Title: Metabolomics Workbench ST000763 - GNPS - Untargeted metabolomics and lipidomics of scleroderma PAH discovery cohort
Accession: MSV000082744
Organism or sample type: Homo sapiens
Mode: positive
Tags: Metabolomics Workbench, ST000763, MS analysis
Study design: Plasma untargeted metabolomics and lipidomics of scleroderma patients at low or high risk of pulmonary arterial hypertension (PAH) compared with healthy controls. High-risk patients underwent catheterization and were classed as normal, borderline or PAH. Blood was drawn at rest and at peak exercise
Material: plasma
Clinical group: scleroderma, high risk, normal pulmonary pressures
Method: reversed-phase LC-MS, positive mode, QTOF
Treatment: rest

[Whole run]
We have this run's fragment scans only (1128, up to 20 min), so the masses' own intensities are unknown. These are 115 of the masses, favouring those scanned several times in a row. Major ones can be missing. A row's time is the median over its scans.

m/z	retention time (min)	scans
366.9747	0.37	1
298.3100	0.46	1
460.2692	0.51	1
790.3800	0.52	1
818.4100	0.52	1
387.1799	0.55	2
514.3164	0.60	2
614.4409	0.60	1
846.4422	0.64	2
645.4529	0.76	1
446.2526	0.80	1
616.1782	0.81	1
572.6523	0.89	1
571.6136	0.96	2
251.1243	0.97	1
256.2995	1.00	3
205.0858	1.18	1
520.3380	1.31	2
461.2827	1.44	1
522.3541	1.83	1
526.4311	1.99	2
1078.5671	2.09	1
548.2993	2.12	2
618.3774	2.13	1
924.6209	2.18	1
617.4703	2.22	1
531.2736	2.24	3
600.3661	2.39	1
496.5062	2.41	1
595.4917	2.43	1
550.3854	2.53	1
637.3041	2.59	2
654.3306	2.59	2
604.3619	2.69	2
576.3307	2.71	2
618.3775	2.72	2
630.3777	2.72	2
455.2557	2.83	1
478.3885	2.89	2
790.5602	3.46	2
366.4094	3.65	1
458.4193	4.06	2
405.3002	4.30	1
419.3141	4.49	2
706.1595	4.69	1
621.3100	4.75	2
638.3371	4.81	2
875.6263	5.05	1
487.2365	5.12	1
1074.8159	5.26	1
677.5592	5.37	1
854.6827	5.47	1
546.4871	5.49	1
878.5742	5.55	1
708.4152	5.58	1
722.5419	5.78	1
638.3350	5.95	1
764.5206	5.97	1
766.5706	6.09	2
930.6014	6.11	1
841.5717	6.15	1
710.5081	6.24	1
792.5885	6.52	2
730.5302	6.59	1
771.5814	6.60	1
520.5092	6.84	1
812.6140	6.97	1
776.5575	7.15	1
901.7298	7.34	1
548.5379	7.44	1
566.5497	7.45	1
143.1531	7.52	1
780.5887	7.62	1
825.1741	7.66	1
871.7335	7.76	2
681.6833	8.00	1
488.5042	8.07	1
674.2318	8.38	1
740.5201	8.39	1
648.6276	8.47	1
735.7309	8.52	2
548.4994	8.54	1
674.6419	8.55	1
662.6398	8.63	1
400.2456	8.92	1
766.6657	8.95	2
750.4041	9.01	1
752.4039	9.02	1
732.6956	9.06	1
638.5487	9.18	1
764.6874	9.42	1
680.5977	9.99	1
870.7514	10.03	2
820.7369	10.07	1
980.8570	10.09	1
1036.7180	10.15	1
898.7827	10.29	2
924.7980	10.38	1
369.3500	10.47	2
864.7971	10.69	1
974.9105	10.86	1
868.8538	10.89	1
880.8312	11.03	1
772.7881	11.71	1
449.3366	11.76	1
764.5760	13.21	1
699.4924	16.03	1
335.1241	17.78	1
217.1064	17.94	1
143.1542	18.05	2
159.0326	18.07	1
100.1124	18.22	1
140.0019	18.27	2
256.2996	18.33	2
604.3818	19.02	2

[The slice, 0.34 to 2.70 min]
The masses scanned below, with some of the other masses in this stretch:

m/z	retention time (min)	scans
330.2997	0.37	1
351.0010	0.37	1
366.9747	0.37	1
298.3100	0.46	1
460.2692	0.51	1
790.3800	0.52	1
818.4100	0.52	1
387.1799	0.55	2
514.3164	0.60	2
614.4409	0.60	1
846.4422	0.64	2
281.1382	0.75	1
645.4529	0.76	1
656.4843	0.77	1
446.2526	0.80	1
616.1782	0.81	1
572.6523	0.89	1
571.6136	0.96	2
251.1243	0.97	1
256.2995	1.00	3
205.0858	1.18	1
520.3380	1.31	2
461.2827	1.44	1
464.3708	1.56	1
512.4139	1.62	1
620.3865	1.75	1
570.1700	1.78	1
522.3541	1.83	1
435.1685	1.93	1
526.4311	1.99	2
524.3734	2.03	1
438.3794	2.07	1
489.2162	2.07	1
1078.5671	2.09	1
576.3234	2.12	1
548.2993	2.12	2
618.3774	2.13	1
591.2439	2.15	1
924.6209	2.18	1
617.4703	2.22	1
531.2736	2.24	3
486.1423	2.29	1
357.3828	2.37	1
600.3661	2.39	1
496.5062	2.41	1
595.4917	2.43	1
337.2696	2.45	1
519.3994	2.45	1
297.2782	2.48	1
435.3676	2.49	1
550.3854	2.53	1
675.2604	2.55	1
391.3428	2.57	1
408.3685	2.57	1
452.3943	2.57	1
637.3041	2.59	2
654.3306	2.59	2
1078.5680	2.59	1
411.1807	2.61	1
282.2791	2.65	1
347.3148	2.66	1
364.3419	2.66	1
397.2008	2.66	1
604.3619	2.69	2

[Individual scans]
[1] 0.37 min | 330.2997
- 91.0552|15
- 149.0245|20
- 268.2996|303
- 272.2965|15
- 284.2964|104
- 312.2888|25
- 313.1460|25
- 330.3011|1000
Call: Ion formula C19H40NO3+; adduct and structure open. Confidence 0.99.
Fragment ions: 330.3011 C19H40NO3+ precursor; 312.2888 C19H38NO2+; 284.2964 C18H38NO+; 272.2965 C17H38NO+; 268.2996 C18H38N+; 91.0552 C7H7+

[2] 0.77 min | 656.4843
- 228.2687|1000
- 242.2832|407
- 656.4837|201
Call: Candidate ion formulas, none certain: C40H66NO6+, score 0.17. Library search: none.

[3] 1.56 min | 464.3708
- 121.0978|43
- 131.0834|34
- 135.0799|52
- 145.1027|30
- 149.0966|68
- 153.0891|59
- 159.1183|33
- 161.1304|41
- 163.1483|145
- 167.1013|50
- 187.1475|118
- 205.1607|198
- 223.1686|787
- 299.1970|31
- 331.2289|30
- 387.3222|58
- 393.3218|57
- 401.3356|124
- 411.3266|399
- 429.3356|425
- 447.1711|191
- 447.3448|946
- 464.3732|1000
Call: Best formula C26H51NO4 as [M+Na]+; not identified further.
Fragment ions: 464.3732 C26H51NNaO4+ precursor; 447.3448 C26H48NaO4+; 387.3222 C24H44NaO2+; 187.1475 C14H19+; 163.1483 C12H19+; 153.0891 C7H14NaO2+; 149.0966 C10H13O+; 135.0799 C9H11O+

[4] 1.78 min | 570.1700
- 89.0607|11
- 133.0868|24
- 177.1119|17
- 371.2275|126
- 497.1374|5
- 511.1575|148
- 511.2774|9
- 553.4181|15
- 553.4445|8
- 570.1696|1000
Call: Small ions: 133.0868 C6H13O3+, 89.0607 C4H9O2+. Often a marker: 133.0868 (polyethylene glycol unit); isomers are possible. No formula scored well. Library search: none.

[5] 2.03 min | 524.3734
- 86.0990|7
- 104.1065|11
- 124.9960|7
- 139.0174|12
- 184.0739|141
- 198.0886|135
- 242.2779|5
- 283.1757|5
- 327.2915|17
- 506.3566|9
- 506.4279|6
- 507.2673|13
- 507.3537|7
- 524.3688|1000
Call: Ion formula C26H55NO7P+; adduct and structure open. Confidence 1.00. Class: Glycerophospholipids.
Fragment ions: 524.3688 C26H55NO7P+ precursor; 327.2915 C20H39O3+; 198.0886 C6H17NO4P+; 184.0739 C5H15NO4P+; 104.1065 C5H14NO+

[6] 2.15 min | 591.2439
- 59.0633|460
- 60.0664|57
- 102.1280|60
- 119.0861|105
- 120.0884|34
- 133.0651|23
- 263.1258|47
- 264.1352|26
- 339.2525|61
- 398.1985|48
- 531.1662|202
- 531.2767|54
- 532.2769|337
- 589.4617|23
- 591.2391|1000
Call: Small ions: 119.0861 C9H11+, 102.1280 C6H16N+. No formula scored well. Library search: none.

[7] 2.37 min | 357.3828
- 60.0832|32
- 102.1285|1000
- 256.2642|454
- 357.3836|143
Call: Tentative composition C22H49N2O+. Confidence 0.50.
Fragment ions: 357.3836 C22H49N2O+ precursor; 256.2642 C16H34NO+; 102.1285 C6H16N+

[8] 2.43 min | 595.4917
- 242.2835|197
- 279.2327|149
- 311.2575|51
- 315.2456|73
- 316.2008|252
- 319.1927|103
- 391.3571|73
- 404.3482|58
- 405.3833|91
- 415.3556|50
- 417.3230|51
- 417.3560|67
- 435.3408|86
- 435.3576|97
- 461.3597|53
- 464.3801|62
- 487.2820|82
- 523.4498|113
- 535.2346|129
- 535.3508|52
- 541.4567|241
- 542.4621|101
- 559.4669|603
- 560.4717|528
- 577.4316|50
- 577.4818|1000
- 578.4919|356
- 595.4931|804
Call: Tentative composition C36H67O6+. This scan alone may not settle the call.

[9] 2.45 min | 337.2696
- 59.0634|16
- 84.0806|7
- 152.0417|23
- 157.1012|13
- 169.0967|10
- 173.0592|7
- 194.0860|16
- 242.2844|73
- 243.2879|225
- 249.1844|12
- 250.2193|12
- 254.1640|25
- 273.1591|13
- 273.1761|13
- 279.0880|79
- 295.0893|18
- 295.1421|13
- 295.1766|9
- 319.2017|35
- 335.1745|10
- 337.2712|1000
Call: Ion formula C19H38NaO3+; adduct and structure open. Another ion of the same compound would help confirm this.

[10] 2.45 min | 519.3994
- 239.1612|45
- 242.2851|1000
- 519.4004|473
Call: Candidate ion formulas, none certain: C27H55N2O7+, score 0.22. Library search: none.

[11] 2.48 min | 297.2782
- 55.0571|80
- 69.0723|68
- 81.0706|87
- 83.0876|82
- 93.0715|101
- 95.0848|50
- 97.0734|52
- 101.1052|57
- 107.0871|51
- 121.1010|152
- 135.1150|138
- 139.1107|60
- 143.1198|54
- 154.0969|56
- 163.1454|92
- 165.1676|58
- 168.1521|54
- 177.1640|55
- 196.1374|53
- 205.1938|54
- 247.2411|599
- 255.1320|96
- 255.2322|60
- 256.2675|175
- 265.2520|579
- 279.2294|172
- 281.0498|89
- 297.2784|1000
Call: Likely the lipid FA 18:1 methyl ester (C19H36O2, [M+H]+). Confidence 0.76.
Fragment ions: 297.2784 C19H37O2+ precursor; 265.2520 C18H33O+; 255.2322 C16H31O2+; 247.2411 C18H31+; 121.1010 C9H13+; 95.0848 C7H11+; 81.0706 C6H9+

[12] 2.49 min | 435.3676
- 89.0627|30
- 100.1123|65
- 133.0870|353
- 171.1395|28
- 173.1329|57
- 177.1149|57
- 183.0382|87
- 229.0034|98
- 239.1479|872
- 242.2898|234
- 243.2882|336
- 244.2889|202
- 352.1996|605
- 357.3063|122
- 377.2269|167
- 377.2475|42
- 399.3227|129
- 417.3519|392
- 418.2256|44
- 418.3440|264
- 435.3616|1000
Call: Ion formula C24H51O6+; adduct and structure open. This scan alone may not settle the call.

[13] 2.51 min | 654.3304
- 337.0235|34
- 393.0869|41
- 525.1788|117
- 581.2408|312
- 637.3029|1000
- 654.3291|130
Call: Tentatively CC(C)(C)c1ccc(OP2(=O)OCC3(CO2)COP(=O)(Oc2ccc(C(C)(C)C)cc2C(C)(C)C)OC3)c(C(C)(C)C)c1 (C33H50O8P2, [M+NH4]+). Confidence 0.63.
Possible structures for C33H50O8P2 [M+NH4]+ (probability): 0.63 CC(C)(C)c1ccc(OP2(=O)OCC3(CO2)COP(=O)(Oc2ccc(C(C)(C)C)cc2C(C)(C)C)OC3)c(C(C)(C)C)c1; 0.37 not listed
Fragment ions: 654.3291 C33H54NO8P2+ precursor; 637.3029 C33H51O8P2+; 581.2408 C29H43O8P2+; 525.1788 C25H35O8P2+; 393.0869 C15H23O8P2+

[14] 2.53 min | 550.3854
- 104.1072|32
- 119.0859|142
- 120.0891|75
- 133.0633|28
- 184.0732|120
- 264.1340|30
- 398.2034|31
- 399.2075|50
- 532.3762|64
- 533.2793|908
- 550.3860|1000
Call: Ion formula C28H57NO7P+; adduct and structure open.

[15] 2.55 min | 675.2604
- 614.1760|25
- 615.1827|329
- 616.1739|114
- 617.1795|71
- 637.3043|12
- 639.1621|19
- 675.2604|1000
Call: Appears at about the same time as scan 13, and the two masses fit one molecule, C33H50O8P2, as [M+NH4]+ there and [M+K]+ here. That would make the ion C33H50KO8P2+.

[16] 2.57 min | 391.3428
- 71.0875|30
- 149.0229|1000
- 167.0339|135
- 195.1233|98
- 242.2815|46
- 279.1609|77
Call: Tentative composition C22H47O5+. This scan alone may not settle the call.

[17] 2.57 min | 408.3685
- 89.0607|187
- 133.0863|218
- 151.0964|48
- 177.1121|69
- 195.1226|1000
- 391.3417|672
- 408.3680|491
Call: [M+NH4]+ of C22H46O5; a weak lead is 2-[2-[2-(2-tetradecoxyethoxy)ethoxy]ethoxy]ethanol, CCCCCCCCCCCCCCOCCOCCOCCOCCO or something close to it. Confidence 0.51. Class: Organooxygen compounds.
Fragment ions: 408.3680 C22H50NO5+ precursor; 391.3417 C22H47O5+; 195.1226 C8H19O5+; 151.0964 C6H15O4+

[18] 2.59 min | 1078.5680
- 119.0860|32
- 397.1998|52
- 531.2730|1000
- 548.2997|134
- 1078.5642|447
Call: Tentative composition C66H80NO12+. Another ion of the same compound would help confirm this. Some main peaks are unassigned, so the spectrum may be mixed.

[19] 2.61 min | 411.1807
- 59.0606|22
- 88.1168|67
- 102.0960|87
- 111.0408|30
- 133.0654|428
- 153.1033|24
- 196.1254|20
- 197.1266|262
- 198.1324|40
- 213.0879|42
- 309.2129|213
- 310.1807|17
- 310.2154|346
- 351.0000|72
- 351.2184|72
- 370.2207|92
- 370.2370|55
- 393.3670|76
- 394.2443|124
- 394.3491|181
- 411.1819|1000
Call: Small ions: 153.1033 C8H13N2O+, 59.0606 C2H7N2+. No formula scored well. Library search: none.

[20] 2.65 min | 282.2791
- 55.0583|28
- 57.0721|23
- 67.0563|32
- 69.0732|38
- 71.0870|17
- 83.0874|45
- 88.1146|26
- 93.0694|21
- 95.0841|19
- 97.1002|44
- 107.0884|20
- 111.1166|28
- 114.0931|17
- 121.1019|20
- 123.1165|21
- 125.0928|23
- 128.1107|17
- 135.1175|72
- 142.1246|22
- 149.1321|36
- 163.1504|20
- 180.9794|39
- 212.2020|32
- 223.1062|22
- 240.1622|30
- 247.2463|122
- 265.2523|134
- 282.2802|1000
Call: C18H36NO+; most likely C18H35NO as [M+H]+. No structure assigned.

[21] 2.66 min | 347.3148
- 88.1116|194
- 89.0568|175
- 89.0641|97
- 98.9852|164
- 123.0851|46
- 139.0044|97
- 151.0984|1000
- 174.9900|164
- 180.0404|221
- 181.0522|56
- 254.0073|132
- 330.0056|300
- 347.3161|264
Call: Tentative composition C20H43O4+. This scan alone may not settle the call.

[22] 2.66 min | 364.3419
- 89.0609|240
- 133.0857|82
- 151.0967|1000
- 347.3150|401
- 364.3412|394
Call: Likely 2-[2-(2-tetradecoxyethoxy)ethoxy]ethanol, CCCCCCCCCCCCCCOCCOCCOCCO or a close isomer (C20H42O4, [M+NH4]+). Confidence 0.72. Class: Organooxygen compounds.
Fragment ions: 364.3412 C20H46NO4+ precursor; 347.3150 C20H43O4+; 151.0967 C6H15O4+

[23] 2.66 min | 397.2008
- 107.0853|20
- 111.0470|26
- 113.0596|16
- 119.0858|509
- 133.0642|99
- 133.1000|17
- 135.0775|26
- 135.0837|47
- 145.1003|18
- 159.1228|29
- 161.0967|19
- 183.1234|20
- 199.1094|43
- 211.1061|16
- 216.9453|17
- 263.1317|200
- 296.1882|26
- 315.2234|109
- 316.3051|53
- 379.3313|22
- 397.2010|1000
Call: Ion formula C24H29O5+; adduct and structure open. This scan alone may not settle the call. Confidence 0.92.
Possible structures for C24H30O6 [M+H-H2O]+ (probability): 0.17 Dimethyldibenzylidene sorbitol, Cc1ccc(C2OC3COC(c4ccc(C)c(C)c4)OC3C(C(O)CO)O2)cc1C; 0.06 Cc1ccc(C)c(C2OC3COC(c4cc(C)ccc4C)OC3C(C(O)CO)O2)c1; 0.77 not listed
Fragment ions: 397.2010 C24H29O5+ precursor; 133.0642 C9H9O+; 119.0858 C9H11+

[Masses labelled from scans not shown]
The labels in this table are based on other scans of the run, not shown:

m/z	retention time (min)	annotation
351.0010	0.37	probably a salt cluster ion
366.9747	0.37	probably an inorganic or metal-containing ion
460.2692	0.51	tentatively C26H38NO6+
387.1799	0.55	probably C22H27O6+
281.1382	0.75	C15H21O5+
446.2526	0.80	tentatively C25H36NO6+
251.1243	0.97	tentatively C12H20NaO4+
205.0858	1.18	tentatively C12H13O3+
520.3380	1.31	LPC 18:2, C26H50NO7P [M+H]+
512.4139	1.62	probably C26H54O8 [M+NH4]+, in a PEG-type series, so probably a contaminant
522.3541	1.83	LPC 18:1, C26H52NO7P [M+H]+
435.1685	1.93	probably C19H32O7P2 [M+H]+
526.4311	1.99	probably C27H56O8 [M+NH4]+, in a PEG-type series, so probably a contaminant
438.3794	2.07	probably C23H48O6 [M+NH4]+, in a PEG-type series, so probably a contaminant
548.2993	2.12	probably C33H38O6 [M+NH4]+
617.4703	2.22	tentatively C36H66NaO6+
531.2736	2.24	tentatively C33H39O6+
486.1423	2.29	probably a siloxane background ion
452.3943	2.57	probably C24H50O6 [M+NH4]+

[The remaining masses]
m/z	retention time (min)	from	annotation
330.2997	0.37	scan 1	C19H40NO3+
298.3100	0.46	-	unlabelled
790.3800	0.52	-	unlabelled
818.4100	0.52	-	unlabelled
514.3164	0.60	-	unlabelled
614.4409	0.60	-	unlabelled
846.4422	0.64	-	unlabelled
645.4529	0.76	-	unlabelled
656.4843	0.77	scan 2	unlabelled
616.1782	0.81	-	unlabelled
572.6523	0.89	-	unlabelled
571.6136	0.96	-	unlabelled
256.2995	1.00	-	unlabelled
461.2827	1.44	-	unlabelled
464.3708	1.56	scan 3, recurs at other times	probably C26H51NO4 [M+Na]+ (perhaps background, or a peak's tail)
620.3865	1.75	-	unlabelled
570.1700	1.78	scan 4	unlabelled
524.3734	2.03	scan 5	C26H55NO7P+
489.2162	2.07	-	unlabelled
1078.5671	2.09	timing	probably [2M+NH4]+ of the molecule that gives 548.2993 (C33H38O6)
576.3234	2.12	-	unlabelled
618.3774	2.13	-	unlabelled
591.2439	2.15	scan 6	unlabelled
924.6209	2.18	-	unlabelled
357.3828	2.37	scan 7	tentatively C22H49N2O+
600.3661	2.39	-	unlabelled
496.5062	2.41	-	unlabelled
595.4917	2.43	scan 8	tentatively C36H67O6+
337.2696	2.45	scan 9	probably C19H38NaO3+
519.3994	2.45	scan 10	unlabelled
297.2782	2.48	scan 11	likely FA 18:1 methyl ester, C19H36O2 [M+H]+
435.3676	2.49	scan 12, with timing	probably [M+H]+ of the molecule that gives 452.3943 (C24H50O6)
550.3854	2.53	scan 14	probably C28H57NO7P+
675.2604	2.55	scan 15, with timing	probably [M+K]+ of the molecule that gives 654.3306 (C33H50O8P2), usually a lab contaminant
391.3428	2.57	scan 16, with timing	probably [M+H]+ of the molecule that gives 408.3685 (C22H46O5), usually a lab contaminant
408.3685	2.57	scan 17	tentatively 2-[2-[2-(2-tetradecoxyethoxy)ethoxy]ethoxy]ethanol or an isomer, C22H46O5 [M+NH4]+, usually a lab contaminant
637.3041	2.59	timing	probably [M+H]+ of the molecule that gives 654.3306 (C33H50O8P2), usually a lab contaminant
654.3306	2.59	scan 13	tentatively CC(C)(C)c1ccc(OP2(=O)OCC3(CO2)COP(=O)(Oc2ccc(C(C)(C)C)cc2C(C)(C)C)OC3)c(C(C)(C)C)c1, C33H50O8P2 [M+NH4]+, usually a lab contaminant
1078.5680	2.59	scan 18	tentatively C66H80NO12+ (the spectrum may be mixed)
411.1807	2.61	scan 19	unlabelled
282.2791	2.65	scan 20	probably C18H35NO [M+H]+
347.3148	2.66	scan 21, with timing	probably [M+H]+ of the molecule that gives 364.3419 (likely 2-[2-(2-tetradecoxyethoxy)ethoxy]ethanol or an isomer), usually a lab contaminant
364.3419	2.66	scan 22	likely 2-[2-(2-tetradecoxyethoxy)ethoxy]ethanol or an isomer, C20H42O4 [M+NH4]+, usually a lab contaminant
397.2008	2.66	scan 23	probably C24H29O5+
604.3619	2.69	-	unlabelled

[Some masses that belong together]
- At 2.12 min, 2 masses probably come from one molecule, C33H38O6: 548.2993 [M+NH4]+ and 1078.5671 [2M+NH4]+.
- At 2.57 min, 2 masses probably come from one molecule, tentatively 2-[2-[2-(2-tetradecoxyethoxy)ethoxy]ethoxy]ethanol or an isomer (C22H46O5), usually a lab contaminant: 408.3685 [M+NH4]+ and 391.3428 [M+H]+.
- At 2.57 min, 2 masses probably come from one molecule, C24H50O6: 452.3943 [M+NH4]+ and 435.3676 [M+H]+.
- At 2.59 min, 3 masses probably come from one molecule, tentatively CC(C)(C)c1ccc(OP2(=O)OCC3(CO2)COP(=O)(Oc2ccc(C(C)(C)C)cc2C(C)(C)C)OC3)c(C(C)(C)C)c1 (C33H50O8P2), usually a lab contaminant: 654.3306 [M+NH4]+, 637.3041 [M+H]+ and 675.2604 [M+K]+.
- At 2.66 min, 2 masses probably come from one molecule, likely 2-[2-(2-tetradecoxyethoxy)ethoxy]ethanol or an isomer (C20H42O4), usually a lab contaminant: 364.3419 [M+NH4]+ and 347.3148 [M+H]+.